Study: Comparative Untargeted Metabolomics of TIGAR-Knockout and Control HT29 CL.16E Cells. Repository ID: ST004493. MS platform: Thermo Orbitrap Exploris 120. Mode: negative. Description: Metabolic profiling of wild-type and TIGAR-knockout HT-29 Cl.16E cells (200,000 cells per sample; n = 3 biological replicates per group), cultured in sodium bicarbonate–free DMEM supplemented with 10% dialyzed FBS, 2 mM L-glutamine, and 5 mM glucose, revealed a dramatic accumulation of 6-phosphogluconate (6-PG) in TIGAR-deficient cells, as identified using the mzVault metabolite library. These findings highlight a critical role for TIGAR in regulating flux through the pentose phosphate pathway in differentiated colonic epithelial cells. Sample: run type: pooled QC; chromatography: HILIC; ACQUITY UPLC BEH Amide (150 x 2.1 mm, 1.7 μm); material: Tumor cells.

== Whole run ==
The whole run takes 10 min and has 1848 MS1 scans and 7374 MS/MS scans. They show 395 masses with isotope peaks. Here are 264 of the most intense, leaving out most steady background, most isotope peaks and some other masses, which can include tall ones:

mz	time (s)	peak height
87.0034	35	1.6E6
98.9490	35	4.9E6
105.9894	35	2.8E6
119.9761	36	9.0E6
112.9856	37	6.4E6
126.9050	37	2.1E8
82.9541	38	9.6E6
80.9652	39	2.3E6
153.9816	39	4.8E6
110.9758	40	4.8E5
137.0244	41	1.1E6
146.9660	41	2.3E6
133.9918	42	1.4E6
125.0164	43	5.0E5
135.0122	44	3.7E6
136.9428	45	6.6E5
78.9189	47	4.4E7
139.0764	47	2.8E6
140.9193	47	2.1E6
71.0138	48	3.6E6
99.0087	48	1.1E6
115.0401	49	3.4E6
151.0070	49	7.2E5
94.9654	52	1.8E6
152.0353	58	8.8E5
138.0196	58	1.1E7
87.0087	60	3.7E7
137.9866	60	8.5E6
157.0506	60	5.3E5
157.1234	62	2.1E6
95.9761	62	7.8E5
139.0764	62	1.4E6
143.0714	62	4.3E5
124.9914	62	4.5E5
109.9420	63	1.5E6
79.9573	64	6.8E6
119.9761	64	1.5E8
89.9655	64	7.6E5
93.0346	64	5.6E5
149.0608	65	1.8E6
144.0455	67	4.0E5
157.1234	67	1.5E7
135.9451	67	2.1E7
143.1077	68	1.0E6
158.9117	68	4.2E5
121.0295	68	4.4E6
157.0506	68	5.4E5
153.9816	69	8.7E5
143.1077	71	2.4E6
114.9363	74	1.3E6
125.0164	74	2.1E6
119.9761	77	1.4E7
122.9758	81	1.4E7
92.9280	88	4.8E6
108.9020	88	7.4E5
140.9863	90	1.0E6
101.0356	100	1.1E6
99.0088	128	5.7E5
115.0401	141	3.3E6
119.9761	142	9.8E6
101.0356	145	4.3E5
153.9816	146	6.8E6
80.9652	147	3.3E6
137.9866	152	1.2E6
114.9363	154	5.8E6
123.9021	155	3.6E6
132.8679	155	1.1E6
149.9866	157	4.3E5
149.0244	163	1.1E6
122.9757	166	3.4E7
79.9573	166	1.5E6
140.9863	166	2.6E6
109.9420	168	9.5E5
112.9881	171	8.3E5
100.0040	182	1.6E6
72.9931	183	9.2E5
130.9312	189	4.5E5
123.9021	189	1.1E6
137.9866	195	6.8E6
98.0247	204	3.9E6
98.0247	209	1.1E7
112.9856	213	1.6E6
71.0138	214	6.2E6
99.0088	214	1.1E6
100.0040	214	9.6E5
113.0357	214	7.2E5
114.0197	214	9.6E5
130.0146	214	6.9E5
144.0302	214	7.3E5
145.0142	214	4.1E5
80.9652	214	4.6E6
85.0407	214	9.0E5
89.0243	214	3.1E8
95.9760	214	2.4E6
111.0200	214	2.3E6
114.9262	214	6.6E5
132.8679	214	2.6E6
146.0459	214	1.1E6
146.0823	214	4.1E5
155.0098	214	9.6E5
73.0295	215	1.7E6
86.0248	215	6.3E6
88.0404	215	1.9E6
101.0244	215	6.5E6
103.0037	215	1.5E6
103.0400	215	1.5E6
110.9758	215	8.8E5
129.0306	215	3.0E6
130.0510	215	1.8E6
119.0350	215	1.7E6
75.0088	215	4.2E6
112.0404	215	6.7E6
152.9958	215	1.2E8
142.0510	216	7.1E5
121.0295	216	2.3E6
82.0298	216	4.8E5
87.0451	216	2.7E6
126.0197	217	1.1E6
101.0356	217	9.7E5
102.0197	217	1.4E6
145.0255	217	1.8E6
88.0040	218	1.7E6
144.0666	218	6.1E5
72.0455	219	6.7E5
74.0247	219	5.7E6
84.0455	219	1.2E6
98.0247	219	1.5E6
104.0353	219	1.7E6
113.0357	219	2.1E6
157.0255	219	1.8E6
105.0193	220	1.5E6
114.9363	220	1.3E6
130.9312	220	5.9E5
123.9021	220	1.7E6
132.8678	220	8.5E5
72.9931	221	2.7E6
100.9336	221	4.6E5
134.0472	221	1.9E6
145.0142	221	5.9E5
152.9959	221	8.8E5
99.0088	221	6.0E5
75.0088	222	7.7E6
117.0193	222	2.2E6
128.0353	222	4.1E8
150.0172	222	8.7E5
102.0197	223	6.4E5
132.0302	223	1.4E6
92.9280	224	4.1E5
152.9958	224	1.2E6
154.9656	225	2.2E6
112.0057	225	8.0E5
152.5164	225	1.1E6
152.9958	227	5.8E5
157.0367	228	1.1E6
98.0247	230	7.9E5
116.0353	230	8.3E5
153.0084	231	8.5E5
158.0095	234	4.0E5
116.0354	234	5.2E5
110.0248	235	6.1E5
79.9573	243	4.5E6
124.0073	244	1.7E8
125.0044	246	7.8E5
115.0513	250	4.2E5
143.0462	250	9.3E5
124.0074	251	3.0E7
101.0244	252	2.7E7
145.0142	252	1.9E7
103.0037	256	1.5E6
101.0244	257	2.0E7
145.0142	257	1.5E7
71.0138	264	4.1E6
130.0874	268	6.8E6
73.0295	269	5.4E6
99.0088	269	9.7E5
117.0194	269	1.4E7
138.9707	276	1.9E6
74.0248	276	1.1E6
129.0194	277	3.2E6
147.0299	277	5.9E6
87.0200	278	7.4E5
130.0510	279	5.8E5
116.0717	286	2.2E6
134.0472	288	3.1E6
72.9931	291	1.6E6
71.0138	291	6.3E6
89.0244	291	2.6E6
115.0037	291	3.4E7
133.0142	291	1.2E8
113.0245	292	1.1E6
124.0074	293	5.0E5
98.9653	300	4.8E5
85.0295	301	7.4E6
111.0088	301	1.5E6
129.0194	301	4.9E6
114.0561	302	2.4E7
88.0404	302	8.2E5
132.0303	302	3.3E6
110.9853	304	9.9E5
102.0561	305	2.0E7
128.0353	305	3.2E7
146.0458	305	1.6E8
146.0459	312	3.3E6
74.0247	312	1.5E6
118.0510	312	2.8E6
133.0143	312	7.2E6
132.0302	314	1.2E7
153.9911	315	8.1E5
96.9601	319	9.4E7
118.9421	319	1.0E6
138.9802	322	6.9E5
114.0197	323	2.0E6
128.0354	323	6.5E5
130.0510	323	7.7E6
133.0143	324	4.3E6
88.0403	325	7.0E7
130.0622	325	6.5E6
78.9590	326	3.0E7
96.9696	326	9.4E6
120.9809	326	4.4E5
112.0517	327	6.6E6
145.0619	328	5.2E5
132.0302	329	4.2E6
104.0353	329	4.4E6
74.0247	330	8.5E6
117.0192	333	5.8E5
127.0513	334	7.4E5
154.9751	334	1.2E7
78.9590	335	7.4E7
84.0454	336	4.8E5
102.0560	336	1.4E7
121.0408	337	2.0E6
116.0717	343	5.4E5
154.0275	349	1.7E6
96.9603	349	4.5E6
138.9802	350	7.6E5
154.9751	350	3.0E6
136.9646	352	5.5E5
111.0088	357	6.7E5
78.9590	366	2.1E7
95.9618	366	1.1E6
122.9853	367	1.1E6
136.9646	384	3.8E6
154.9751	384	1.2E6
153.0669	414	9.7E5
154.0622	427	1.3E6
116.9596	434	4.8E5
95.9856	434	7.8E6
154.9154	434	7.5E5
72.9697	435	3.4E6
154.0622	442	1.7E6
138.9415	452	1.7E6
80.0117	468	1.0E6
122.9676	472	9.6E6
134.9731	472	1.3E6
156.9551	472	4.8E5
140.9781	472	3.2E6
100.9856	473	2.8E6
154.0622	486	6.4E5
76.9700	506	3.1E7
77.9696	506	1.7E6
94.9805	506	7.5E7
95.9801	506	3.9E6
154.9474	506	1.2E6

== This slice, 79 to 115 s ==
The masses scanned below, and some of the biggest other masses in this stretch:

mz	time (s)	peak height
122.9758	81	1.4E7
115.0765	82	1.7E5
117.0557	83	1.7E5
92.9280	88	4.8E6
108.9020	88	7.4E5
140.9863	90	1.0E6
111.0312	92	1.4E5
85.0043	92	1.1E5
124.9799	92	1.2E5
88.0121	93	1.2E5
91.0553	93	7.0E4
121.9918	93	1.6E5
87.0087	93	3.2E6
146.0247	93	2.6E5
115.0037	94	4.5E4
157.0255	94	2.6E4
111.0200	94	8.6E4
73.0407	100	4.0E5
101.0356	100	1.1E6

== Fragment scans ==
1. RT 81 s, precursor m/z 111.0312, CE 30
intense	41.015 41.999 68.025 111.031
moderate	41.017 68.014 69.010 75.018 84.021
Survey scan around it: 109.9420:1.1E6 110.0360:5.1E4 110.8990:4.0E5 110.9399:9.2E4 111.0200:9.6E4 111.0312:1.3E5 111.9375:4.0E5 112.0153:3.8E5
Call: Assigned ions: 69.010 C2HN2O-, 41.999 CNO-. Composition C3H3N4O-; not identified further. (p = 1.00)

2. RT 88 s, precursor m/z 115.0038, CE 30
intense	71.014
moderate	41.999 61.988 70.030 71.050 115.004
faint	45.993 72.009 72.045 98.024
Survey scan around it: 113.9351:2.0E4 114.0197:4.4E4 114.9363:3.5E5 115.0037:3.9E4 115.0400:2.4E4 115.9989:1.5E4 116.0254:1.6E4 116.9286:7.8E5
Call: Composition C4H3O4-; not identified further. (p = 1.00)

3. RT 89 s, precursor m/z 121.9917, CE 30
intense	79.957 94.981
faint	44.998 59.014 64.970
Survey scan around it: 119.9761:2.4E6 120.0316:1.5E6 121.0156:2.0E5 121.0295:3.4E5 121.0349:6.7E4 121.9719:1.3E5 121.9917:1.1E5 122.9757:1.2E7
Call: Fragments: 94.981 CH3O3S-, 64.970 HO2S-, 59.014 C2H3O2-. Likely formula C2H5NO3S ([M-H]-, ion C2H4NO3S-). (p = 0.95).
Chance of each structure for C2H5NO3S [M-H]-:
10% (methylideneamino) methanesulfonate, C=NOS(C)(=O)=O
3% CS(=O)(=O)OC=N (in silico)
87% none of these

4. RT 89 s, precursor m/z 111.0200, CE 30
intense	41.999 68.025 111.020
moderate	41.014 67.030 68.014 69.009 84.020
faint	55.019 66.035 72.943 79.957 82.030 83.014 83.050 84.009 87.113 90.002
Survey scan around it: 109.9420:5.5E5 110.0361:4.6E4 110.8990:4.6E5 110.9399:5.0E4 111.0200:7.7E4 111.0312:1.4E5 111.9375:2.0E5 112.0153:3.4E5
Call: Assigned ions: 69.009 C2HN2O-, 68.014 C3H2NO-, 41.999 CNO-. Likely formula C4H4N2O2 ([M-H]-, ion C4H3N2O2-). (p = 0.99).
Chance of each structure for C4H4N2O2 [M-H]-:
19% Uracil, O=c1cc[nH]c(=O)[nH]1
11% 4-hydroxy-1H-pyrimidin-6-one, O=c1cc(O)nc[nH]1
70% none of these

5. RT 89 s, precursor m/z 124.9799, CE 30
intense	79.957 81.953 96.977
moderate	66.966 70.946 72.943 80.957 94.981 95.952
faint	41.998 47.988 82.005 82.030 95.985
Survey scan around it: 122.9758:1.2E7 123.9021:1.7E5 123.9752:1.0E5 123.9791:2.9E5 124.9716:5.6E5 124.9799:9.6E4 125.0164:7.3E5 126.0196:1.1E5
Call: Likely inorganic or metal-containing ion. (p = 0.80) The spectrum may be mixed.

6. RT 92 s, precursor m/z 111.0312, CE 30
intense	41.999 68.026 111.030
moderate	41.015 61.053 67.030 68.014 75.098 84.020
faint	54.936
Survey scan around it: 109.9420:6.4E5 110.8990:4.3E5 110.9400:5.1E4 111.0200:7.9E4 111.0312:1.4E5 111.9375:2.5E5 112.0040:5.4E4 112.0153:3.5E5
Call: Composition C3H3N4O-; not identified further. (p = 1.00)

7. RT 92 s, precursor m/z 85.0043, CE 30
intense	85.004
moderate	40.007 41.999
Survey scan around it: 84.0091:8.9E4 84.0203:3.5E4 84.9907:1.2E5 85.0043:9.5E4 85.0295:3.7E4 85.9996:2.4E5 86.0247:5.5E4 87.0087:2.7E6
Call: Losses from the precursor: HNCO to 41.999. Tentative composition C2HN2O2-. (p = 0.77) The spectrum may be mixed.

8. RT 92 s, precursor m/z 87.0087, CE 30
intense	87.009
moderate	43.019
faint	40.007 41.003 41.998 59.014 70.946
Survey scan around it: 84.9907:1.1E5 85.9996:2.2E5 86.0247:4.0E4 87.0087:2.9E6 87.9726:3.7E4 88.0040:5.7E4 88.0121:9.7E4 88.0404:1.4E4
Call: Fragment formulas: 59.014 C2H3O2-, 43.019 C2H3O-, 41.003 C2HO-. Composition C3H3O3-; not identified further. (p = 1.00)

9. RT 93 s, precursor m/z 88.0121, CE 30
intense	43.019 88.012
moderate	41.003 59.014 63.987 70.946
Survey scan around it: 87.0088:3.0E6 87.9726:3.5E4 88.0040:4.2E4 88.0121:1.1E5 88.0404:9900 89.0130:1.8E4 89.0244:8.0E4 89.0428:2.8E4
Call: Likely formula C3H4O3 ([M-H]-, ion C3H3O3-). What was isolated is the M+1 isotope of that ion. (p = 0.92)

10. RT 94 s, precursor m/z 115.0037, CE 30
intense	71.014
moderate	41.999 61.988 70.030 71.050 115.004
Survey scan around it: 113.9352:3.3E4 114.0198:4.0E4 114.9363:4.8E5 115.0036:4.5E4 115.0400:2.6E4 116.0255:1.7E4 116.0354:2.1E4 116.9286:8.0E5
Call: Composition C4H3O4-; not identified further. (p = 1.00)

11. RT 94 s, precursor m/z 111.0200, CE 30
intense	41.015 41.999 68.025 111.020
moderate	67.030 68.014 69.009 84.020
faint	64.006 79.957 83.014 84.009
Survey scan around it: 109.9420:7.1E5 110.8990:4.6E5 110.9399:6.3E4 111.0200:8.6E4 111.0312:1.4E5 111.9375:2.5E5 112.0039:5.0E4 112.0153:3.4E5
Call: Assigned product ions: 69.009 C2HN2O-, 68.014 C3H2NO-, 41.999 CNO-. Likely formula C4H4N2O2 ([M-H]-, ion C4H3N2O2-). (p = 1.00).
Chance of each structure for C4H4N2O2 [M-H]-:
19% Uracil, O=c1cc[nH]c(=O)[nH]1
11% 4-hydroxy-1H-pyrimidin-6-one, O=c1cc(O)nc[nH]1
70% none of these

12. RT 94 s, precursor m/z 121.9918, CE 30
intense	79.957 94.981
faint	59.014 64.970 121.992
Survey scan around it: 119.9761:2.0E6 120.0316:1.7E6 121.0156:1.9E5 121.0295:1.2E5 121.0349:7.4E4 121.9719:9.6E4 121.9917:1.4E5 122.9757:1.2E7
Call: Peaks explained: 94.981 CH3O3S-, 59.014 C2H3O2-. Likely formula C2H5NO3S ([M-H]-, ion C2H4NO3S-). (p = 0.95).
Chance of each structure for C2H5NO3S [M-H]-:
10% (methylideneamino) methanesulfonate, C=NOS(C)(=O)=O
3% CS(=O)(=O)OC=N (in silico)
87% none of these

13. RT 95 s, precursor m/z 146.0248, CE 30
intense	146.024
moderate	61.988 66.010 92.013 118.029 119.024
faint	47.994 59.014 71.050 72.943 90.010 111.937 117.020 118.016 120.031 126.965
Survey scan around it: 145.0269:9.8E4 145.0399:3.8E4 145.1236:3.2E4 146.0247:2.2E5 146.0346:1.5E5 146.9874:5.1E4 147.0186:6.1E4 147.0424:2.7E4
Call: Losses from the precursor: CO to 118.029. Tentative composition C8H4NO2-.

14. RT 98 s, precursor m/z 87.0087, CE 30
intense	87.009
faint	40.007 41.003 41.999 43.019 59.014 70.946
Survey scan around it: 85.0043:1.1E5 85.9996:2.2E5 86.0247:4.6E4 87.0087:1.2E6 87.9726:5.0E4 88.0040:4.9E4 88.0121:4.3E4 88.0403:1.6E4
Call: Assigned ions: 59.014 C2H3O2-, 43.019 C2H3O-, 41.003 C2HO-. Composition C3H3O3-; not identified further. (p = 1.00)

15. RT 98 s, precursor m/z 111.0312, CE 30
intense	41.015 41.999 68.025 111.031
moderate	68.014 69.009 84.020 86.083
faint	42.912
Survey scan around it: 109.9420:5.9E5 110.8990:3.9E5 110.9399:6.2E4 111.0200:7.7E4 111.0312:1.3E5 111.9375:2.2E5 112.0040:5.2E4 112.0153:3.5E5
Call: Peaks explained: 69.009 C2HN2O-, 41.999 CNO-. Composition C3H3N4O-; not identified further. (p = 1.00)

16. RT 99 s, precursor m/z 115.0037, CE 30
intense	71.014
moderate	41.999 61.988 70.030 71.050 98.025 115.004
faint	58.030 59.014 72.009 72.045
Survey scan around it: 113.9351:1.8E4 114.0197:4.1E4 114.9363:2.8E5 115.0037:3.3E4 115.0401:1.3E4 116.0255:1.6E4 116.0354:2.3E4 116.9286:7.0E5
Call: Fragment formulas: 71.014 C3H3O2-, 59.014 C2H3O2-. Composition C4H3O4-; not identified further. (p = 1.00)

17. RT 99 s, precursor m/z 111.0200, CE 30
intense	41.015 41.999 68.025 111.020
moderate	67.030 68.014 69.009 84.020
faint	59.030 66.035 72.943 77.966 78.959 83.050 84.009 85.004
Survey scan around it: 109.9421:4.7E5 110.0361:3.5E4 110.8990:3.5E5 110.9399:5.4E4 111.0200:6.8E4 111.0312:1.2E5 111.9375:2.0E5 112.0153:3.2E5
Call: Likely formula C4H4N2O2 ([M-H]-, ion C4H3N2O2-). (p = 1.00).
Chance of each structure for C4H4N2O2 [M-H]-:
19% Uracil, O=c1cc[nH]c(=O)[nH]1
11% 4-hydroxy-1H-pyrimidin-6-one, O=c1cc(O)nc[nH]1
70% none of these

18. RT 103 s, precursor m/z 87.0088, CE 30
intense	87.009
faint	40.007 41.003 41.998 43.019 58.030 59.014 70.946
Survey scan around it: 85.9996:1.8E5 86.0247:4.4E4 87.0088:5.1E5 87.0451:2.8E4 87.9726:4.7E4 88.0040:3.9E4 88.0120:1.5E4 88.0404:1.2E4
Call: Losses from the precursor: CO to 59.014, CO2 to 43.019, CH2O2 to 41.003. Composition C3H3O3-; not identified further. A better scan would help confirm this. (p = 0.98)

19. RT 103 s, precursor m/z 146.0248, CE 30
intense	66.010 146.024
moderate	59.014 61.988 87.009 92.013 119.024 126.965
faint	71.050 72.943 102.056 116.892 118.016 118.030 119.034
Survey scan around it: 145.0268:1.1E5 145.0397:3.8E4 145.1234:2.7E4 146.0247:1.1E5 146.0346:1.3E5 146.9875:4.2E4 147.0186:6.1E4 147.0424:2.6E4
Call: Tentative composition C8H4NO2-. The spectrum may be mixed.

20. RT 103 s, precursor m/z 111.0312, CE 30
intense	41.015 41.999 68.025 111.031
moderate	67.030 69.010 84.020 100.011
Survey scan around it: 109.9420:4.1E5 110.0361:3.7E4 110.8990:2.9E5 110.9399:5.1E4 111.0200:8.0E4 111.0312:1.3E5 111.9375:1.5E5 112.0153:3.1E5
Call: Fragment formulas: 69.010 C2HN2O-, 41.999 CNO-. Composition C3H3N4O-; not identified further. (p = 1.00)

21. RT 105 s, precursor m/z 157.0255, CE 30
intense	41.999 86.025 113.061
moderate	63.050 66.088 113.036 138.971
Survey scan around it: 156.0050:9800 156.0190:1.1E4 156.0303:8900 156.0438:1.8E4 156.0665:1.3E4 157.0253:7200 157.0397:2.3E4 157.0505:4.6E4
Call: Assigned product ions: 113.036 C4H5N2O2-, 86.025 C3H4NO2-, 41.999 CNO-. Tentative composition C5H5N2O4-. The spectrum may be mixed.

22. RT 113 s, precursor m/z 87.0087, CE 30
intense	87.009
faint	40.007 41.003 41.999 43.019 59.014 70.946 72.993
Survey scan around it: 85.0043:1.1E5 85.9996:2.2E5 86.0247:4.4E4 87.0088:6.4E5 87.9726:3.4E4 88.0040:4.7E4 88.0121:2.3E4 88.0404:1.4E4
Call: Peaks explained: 43.019 C2H3O-, 41.003 C2HO-. Composition C3H3O3-; not identified further. (p = 1.00)

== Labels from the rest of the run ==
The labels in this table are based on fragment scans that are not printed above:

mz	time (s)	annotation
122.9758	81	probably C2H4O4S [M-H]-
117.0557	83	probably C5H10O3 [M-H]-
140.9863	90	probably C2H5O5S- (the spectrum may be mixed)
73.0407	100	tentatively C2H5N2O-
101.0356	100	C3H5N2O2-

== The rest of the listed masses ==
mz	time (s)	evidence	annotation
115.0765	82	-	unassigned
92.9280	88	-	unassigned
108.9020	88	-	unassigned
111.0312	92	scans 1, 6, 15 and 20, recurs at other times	C3H3N4O- (perhaps background, or a peak's tail)
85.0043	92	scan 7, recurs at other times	tentatively C2HN2O2- (the spectrum may be mixed) (perhaps background, or a peak's tail)
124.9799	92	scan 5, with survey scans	probably an isotope peak of 122.9758
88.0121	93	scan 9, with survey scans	probably an isotope peak of 87.0087
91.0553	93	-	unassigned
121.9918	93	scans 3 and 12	probably C2H5NO3S [M-H]-
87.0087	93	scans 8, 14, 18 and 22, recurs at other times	C3H3O3- (perhaps background, or a peak's tail)
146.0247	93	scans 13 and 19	tentatively C8H4NO2-
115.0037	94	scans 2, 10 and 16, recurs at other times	C4H3O4- (perhaps background, or a peak's tail)
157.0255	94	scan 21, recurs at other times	tentatively C5H5N2O4- (the spectrum may be mixed) (perhaps background, or a peak's tail)
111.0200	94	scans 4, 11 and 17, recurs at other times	probably C4H4N2O2 [M-H]- (perhaps background, or a peak's tail)